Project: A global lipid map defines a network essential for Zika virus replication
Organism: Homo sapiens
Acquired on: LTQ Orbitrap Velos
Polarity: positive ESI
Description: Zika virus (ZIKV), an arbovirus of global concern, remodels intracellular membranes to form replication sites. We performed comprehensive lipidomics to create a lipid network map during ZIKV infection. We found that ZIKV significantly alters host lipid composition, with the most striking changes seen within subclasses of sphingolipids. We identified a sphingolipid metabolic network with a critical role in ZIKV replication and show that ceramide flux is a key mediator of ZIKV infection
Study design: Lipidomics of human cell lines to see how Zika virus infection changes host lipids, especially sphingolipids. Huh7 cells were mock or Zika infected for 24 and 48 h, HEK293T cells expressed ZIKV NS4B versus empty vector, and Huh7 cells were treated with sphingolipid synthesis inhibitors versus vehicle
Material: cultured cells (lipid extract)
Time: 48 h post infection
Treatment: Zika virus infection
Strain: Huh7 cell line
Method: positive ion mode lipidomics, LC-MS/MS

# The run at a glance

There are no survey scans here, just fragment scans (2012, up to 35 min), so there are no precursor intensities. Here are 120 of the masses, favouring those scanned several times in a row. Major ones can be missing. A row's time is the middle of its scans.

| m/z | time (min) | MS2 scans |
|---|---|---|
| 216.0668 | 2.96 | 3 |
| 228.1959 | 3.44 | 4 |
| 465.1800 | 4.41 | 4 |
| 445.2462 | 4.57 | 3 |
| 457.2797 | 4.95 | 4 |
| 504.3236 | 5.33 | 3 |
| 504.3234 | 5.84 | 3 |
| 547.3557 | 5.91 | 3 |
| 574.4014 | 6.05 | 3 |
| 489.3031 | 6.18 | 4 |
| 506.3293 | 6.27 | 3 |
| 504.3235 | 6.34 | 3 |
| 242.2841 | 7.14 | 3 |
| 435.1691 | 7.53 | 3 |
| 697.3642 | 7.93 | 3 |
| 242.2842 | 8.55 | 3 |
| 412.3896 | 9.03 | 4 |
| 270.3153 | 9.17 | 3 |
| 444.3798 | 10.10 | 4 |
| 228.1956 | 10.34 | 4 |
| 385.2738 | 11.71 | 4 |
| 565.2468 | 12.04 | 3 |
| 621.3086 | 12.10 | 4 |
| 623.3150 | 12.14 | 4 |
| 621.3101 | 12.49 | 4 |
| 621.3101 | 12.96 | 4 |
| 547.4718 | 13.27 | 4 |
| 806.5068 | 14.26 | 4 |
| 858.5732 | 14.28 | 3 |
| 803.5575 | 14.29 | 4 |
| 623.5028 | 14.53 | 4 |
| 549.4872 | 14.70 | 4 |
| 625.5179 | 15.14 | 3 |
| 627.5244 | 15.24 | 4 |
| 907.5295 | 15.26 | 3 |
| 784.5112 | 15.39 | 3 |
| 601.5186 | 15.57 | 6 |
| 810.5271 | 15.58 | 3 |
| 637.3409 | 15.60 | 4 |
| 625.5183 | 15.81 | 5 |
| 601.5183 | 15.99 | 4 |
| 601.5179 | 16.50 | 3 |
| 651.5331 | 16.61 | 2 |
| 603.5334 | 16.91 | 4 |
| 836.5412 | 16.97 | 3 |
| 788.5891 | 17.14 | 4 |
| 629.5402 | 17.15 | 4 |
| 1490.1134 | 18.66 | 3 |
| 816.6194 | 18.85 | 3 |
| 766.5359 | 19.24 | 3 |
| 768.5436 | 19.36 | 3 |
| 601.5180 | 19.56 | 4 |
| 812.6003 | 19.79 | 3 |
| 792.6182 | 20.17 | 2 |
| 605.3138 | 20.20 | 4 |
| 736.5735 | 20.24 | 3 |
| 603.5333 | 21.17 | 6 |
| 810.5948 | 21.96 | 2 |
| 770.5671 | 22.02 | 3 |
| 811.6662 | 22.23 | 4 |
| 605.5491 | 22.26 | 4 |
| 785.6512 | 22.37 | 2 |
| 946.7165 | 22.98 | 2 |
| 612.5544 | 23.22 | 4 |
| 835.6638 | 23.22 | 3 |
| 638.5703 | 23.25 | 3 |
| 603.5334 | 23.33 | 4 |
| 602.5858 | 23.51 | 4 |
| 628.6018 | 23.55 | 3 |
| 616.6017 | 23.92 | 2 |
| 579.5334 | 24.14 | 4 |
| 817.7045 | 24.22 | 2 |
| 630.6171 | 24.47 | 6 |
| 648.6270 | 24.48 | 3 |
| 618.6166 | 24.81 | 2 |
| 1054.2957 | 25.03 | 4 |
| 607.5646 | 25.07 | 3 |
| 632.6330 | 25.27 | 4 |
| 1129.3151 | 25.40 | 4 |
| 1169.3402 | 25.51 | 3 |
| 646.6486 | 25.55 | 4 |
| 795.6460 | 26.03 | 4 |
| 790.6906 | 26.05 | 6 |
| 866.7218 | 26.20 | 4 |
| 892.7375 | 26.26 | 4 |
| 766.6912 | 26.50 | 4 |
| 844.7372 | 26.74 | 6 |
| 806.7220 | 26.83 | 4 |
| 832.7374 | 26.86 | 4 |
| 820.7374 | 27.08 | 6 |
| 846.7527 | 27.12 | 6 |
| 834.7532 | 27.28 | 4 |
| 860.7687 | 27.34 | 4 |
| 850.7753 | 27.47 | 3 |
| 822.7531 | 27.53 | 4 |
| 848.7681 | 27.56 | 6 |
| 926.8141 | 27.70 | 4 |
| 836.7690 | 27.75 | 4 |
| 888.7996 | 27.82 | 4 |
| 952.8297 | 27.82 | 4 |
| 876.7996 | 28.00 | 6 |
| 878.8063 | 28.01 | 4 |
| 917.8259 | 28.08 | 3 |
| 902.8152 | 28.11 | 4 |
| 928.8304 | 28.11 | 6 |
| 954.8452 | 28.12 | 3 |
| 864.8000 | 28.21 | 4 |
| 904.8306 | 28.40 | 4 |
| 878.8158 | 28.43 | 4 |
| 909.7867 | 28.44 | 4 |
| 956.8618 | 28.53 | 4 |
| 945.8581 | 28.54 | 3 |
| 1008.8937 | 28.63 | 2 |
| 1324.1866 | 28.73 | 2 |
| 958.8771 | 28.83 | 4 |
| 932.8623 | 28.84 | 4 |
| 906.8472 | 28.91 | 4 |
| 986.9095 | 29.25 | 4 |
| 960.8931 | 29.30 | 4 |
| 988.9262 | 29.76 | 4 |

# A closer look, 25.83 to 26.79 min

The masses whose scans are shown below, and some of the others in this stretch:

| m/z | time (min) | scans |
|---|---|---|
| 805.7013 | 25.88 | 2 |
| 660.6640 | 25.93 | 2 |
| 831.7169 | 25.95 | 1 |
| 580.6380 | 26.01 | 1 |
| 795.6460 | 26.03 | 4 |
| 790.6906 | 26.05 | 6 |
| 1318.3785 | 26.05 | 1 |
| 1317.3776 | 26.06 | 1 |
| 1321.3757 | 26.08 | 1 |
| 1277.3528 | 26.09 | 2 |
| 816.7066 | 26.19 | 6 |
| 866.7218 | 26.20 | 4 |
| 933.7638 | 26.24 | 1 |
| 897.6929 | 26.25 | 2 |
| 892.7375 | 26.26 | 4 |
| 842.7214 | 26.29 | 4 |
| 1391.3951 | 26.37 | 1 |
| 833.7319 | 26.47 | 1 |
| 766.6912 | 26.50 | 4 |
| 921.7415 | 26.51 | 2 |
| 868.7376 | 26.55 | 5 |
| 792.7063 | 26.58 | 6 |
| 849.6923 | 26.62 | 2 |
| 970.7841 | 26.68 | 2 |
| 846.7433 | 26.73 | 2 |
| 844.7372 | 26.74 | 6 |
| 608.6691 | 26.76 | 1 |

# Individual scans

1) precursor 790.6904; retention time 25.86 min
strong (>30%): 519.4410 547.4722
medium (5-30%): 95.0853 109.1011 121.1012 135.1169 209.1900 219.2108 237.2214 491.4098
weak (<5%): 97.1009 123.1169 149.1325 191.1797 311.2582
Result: triacylglycerol; TG 46:3; C49H88O6; [M+NH4]+. Only the total of carbons and double bonds is known.
Peaks: 95.0853: C7H11+; 97.1009: C7H13+; 109.1011: C8H13+; 121.1012: C9H13+; 123.1169: C9H15+; 135.1169: C10H15+; 149.1325: C11H17+; 191.1797: C14H23+; 209.1900: C14H25O+; 219.2108: C16H27+; 237.2214: C16H29O+; 311.2582: C19H35O3+; 491.4098: C31H55O4+; 519.4410: C33H59O4+; 547.4722: C35H63O4+

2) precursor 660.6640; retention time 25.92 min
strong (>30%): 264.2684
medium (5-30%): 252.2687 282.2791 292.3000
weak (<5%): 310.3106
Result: Level 3: Cer 18:1;O2/26:0 | C44H87NO3 | [M+H-H2O]+.
Peaks: 252.2687: C17H34N+; 264.2684: C18H34N+; 282.2791: C18H36NO+; 292.3000: C20H38N+; 310.3106: C20H40NO+

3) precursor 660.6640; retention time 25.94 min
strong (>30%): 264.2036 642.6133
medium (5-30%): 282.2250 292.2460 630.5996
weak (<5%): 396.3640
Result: Composition C44H86NO2+; not identified further. A better scan would help confirm this. Much of the strong signal is not assigned to this ion.

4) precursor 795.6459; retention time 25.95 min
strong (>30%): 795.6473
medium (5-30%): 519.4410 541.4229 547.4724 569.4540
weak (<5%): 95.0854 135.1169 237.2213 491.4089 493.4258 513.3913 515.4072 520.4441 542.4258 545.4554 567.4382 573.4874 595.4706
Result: Appears at about the same time as scan 1, and together they fit one molecule, C49H88O6, as [M+NH4]+ there and [M+Na]+ here. The ion is then C49H88NaO6+.
Peaks: 95.0854: C7H11+; 135.1169: C10H15+; 237.2213: C16H29O+; 493.4258: C31H57O4+; 519.4410: C33H59O4+; 547.4724: C35H63O4+; 567.4382: C35H60NaO4+; 595.4706: C37H64NaO4+; 795.6473: C49H88NaO6+ precursor

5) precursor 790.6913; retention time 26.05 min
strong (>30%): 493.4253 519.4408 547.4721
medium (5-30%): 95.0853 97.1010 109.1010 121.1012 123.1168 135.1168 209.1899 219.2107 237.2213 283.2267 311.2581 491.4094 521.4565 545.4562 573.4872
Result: Lipid: TG 46:3 (C49H88O6, [M+NH4]+). Only the total of carbons and double bonds is known.
Peaks: 95.0853: C7H11+; 97.1010: C7H13+; 109.1010: C8H13+; 121.1012: C9H13+; 123.1168: C9H15+; 135.1168: C10H15+; 209.1899: C14H25O+; 219.2107: C16H27+; 237.2213: C16H29O+; 283.2267: C17H31O3+; 311.2581: C19H35O3+; 491.4094: C31H55O4+; 493.4253: C31H57O4+; 519.4408: C33H59O4+; 521.4565: C33H61O4+; 545.4562: C35H61O4+; 547.4721: C35H63O4+; 573.4872: C37H65O4+

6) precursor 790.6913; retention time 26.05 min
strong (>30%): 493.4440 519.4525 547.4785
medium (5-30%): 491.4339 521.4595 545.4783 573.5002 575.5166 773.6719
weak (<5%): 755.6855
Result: Composition C49H92NO6+; not identified further.

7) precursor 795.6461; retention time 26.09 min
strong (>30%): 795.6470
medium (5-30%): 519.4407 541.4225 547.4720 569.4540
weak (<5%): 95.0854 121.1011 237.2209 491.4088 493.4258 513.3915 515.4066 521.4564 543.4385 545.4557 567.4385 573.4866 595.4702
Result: This mass peaks at the same time as that of scan 1, and together they fit one molecule, C49H88O6, as [M+NH4]+ there and [M+Na]+ here. The ion is then C49H88NaO6+.
Peaks: 95.0854: C7H11+; 121.1011: C9H13+; 237.2209: C16H29O+; 493.4258: C31H57O4+; 515.4066: C31H56NaO4+; 567.4385: C35H60NaO4+; 595.4702: C37H64NaO4+; 795.6470: C49H88NaO6+ precursor

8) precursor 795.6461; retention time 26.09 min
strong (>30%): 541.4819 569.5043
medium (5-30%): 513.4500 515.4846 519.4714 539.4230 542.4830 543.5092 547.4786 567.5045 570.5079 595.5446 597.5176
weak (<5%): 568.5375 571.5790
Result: This mass peaks at the same time as that of scan 1, and the two masses fit one molecule, C49H88O6, as [M+NH4]+ there and [M+Na]+ here. So this ion is probably C49H88NaO6+.
Peaks: 513.4500: C31H61O5+; 541.4819: C33H65O5+; 543.5092: C35H68NaO2+

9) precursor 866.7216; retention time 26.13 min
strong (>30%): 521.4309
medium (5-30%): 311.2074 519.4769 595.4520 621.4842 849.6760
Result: Composition C55H96NO6+; not identified further.

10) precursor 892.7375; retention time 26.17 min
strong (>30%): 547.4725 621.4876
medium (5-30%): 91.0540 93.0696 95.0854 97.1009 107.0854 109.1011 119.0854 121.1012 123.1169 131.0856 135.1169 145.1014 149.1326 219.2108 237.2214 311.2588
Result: Lipid: TG 54:8 (C57H94O6, [M+NH4]+). Sum composition; the individual chains are not resolved.
Peaks: 91.0540: C7H7+; 93.0696: C7H9+; 95.0854: C7H11+; 97.1009: C7H13+; 107.0854: C8H11+; 109.1011: C8H13+; 119.0854: C9H11+; 121.1012: C9H13+; 123.1169: C9H15+; 131.0856: C10H11+; 135.1169: C10H15+; 145.1014: C11H13+; 149.1326: C11H17+; 219.2108: C16H27+; 237.2214: C16H29O+; 311.2588: C19H35O3+; 547.4725: C35H63O4+; 621.4876: C41H65O4+

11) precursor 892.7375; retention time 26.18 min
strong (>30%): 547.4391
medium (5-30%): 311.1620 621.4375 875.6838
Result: Composition C57H98NO6+; not identified further. Class: Glycerolipids. A better scan would help confirm this.
Peaks: 547.4391: C37H57NO2+•; 621.4375: C39H59NO5+•

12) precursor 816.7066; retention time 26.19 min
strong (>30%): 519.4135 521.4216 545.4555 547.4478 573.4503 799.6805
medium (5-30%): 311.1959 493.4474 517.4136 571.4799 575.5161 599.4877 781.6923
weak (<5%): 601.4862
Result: C51H94NO6+; most likely C51H90O6 as [M+NH4]+. No structure assigned. Class: Glycerolipids.
Peaks: 517.4136: C32H55NO4+•; 521.4216: C32H57O5+; 545.4555: C35H61O4+; 573.4503: C36H61O5+; 781.6923: C51H91NO4+•; 799.6805: C51H91O6+ loss of NH3

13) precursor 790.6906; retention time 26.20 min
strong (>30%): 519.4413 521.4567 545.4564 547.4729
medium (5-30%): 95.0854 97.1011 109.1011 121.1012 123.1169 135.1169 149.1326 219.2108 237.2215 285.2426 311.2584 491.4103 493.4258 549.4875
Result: Level 3: TG 46:3 | C49H88O6 | [M+NH4]+. Sum composition; the individual chains are not resolved.
Peaks: 95.0854: C7H11+; 97.1011: C7H13+; 109.1011: C8H13+; 121.1012: C9H13+; 123.1169: C9H15+; 135.1169: C10H15+; 149.1326: C11H17+; 219.2108: C16H27+; 237.2215: C16H29O+; 285.2426: C17H33O3+; 311.2584: C19H35O3+; 491.4103: C31H55O4+; 493.4258: C31H57O4+; 519.4413: C33H59O4+; 521.4567: C33H61O4+; 545.4564: C35H61O4+; 547.4729: C35H63O4+; 549.4875: C35H65O4+

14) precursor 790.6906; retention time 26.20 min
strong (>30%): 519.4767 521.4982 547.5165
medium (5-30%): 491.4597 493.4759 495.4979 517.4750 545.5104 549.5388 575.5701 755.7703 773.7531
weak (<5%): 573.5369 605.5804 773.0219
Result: Composition C49H92NO6+; not identified further. A better scan would help confirm this.

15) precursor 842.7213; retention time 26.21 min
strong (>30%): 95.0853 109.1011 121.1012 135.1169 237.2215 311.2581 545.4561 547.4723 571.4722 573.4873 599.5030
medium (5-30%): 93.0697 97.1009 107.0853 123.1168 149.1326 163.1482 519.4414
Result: Lipid: TG 50:5 (C53H92O6, [M+NH4]+).
Peaks: 93.0697: C7H9+; 95.0853: C7H11+; 97.1009: C7H13+; 107.0853: C8H11+; 109.1011: C8H13+; 121.1012: C9H13+; 123.1168: C9H15+; 135.1169: C10H15+; 149.1326: C11H17+; 163.1482: C12H19+; 237.2215: C16H29O+; 311.2581: C19H35O3+; 519.4414: C33H59O4+; 545.4561: C35H61O4+; 547.4723: C35H63O4+; 571.4722: C37H63O4+; 573.4873: C37H65O4+; 599.5030: C39H67O4+

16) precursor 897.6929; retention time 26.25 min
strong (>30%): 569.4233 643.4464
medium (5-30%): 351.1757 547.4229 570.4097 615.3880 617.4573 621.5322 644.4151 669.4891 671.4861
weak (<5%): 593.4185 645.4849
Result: Elutes with scan 10, and the two masses fit one molecule, C57H94O6, as [M+NH4]+ there and [M+Na]+ here. That would make the ion C57H94NaO6+.

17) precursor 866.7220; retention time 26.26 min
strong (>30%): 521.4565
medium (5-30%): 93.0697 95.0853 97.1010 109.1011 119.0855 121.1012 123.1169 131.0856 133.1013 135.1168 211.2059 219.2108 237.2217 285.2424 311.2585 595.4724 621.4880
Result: [M+NH4]+ of TG 52:7, C55H92O6 (rule-based lipid annotation). Only the total of carbons and double bonds is known.
Peaks: 93.0697: C7H9+; 95.0853: C7H11+; 97.1010: C7H13+; 109.1011: C8H13+; 119.0855: C9H11+; 121.1012: C9H13+; 123.1169: C9H15+; 131.0856: C10H11+; 133.1013: C10H13+; 135.1168: C10H15+; 211.2059: C14H27O+; 219.2108: C16H27+; 237.2217: C16H29O+; 285.2424: C17H33O3+; 311.2585: C19H35O3+; 521.4565: C33H61O4+; 595.4724: C39H63O4+; 621.4880: C41H65O4+

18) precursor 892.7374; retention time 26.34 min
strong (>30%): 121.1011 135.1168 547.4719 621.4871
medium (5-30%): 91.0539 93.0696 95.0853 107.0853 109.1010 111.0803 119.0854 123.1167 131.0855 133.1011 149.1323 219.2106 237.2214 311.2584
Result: Lipid: TG 54:8 (C57H94O6, [M+NH4]+).
Peaks: 91.0539: C7H7+; 93.0696: C7H9+; 95.0853: C7H11+; 107.0853: C8H11+; 109.1010: C8H13+; 111.0803: C7H11O+; 119.0854: C9H11+; 121.1011: C9H13+; 123.1167: C9H15+; 131.0855: C10H11+; 133.1011: C10H13+; 135.1168: C10H15+; 149.1323: C11H17+; 219.2106: C16H27+; 237.2214: C16H29O+; 311.2584: C19H35O3+; 547.4719: C35H63O4+; 621.4871: C41H65O4+

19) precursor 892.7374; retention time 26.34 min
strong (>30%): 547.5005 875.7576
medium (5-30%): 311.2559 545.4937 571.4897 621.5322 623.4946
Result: Composition C57H98NO6+; not identified further. A better scan would help confirm this.

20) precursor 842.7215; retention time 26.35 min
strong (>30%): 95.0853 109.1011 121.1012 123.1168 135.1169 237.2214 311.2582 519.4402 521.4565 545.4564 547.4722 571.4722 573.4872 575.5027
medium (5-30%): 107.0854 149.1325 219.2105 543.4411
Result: Level 3: TG 50:5 | C53H92O6 | [M+NH4]+. Sum composition; the individual chains are not resolved.
Peaks: 95.0853: C7H11+; 107.0854: C8H11+; 109.1011: C8H13+; 121.1012: C9H13+; 123.1168: C9H15+; 135.1169: C10H15+; 149.1325: C11H17+; 219.2105: C16H27+; 237.2214: C16H29O+; 311.2582: C19H35O3+; 519.4402: C33H59O4+; 521.4565: C33H61O4+; 543.4411: C35H59O4+; 545.4564: C35H61O4+; 547.4722: C35H63O4+; 571.4722: C37H63O4+; 573.4872: C37H65O4+; 575.5027: C37H67O4+

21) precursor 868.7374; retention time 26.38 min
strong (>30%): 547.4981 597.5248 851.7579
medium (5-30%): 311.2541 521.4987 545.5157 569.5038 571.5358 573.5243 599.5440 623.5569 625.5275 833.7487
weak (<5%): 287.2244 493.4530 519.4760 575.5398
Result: Tentative composition C55H98NO6+.
Peaks: 519.4760: C34H63O3+; 545.5157: C33H69O5+; 547.4981: C35H65NO3+•; 573.5243: C38H69O3+; 575.5398: C38H71O3+; 597.5248: C40H69O3+

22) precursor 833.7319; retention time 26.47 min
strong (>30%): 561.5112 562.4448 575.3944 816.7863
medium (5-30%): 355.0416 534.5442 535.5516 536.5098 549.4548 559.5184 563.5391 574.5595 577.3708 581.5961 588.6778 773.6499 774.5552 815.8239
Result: Tentative composition C51H97N2O6+. This ion alone may not settle the call.

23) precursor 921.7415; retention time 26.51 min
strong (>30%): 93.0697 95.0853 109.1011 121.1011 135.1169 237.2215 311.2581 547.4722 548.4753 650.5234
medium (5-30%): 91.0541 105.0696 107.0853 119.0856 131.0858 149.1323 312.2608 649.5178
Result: Small ions: 149.1323 C11H17+, 135.1169 C10H15+, 131.0858 C10H11+, 121.1011 C9H13+, 119.0856 C9H11+, 109.1011 C8H13+, 107.0853 C8H11+, 105.0696 C8H9+, 95.0853 C7H11+, 93.0697 C7H9+, 91.0541 C7H7+.

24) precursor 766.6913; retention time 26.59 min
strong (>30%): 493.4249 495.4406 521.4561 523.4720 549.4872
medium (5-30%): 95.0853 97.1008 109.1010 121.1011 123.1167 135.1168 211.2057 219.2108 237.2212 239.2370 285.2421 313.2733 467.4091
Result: [M+NH4]+ of TG 44:1, C47H88O6 (rule-based lipid annotation).
Peaks: 95.0853: C7H11+; 97.1008: C7H13+; 109.1010: C8H13+; 121.1011: C9H13+; 123.1167: C9H15+; 135.1168: C10H15+; 211.2057: C14H27O+; 219.2108: C16H27+; 237.2212: C16H29O+; 239.2370: C16H31O+; 285.2421: C17H33O3+; 313.2733: C19H37O3+; 467.4091: C29H55O4+; 493.4249: C31H57O4+; 495.4406: C31H59O4+; 521.4561: C33H61O4+; 523.4720: C33H63O4+; 549.4872: C35H65O4+

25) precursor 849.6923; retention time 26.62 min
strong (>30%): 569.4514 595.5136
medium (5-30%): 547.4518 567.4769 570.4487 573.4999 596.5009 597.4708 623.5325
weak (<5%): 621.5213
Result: Tentative composition C53H94NaO6+. A better scan would help confirm this.

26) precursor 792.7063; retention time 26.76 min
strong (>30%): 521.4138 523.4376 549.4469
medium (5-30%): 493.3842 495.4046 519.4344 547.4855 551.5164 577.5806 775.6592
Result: Composition C49H94NO6+; not identified further.

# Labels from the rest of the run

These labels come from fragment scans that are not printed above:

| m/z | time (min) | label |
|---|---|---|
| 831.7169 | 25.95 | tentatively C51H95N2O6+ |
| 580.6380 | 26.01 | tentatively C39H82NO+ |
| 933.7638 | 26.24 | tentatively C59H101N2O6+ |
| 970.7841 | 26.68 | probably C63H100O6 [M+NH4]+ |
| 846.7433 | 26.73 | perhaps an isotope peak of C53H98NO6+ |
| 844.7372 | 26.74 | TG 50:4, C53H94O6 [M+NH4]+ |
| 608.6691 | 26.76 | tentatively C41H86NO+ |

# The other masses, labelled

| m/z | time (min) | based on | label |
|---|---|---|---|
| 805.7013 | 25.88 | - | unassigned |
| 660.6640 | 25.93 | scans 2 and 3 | Cer 18:1;O2/26:0, C44H87NO3 [M+H-H2O]+ |
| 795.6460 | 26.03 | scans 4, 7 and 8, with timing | probably [M+Na]+ of the molecule that gives 790.6906 (TG 46:3) |
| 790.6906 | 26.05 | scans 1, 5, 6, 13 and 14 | TG 46:3, C49H88O6 [M+NH4]+ |
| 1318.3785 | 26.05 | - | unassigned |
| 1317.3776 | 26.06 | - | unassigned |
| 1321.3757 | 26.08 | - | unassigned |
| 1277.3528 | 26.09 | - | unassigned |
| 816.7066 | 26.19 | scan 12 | probably C51H90O6 [M+NH4]+ |
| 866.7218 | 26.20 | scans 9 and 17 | TG 52:7, C55H92O6 [M+NH4]+ |
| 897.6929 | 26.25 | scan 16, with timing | probably [M+Na]+ of the molecule that gives 892.7375 (TG 54:8) |
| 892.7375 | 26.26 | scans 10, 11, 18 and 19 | TG 54:8, C57H94O6 [M+NH4]+ |
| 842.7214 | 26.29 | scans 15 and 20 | TG 50:5, C53H92O6 [M+NH4]+ |
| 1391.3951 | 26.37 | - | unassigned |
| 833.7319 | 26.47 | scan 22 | tentatively C51H97N2O6+ |
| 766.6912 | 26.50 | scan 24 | TG 44:1, C47H88O6 [M+NH4]+ |
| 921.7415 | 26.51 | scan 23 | unassigned |
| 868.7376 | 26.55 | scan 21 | tentatively C55H98NO6+ |
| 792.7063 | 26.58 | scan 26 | probably C49H94NO6+ |
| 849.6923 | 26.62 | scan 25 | tentatively C53H94NaO6+ |

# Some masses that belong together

- At 26.05 min, 2 masses probably come from one molecule, TG 46:3 (C49H88O6): 790.6906 [M+NH4]+ and 795.6460 [M+Na]+.
- At 26.26 min, 2 masses probably come from one molecule, TG 54:8 (C57H94O6): 892.7375 [M+NH4]+ and 897.6929 [M+Na]+.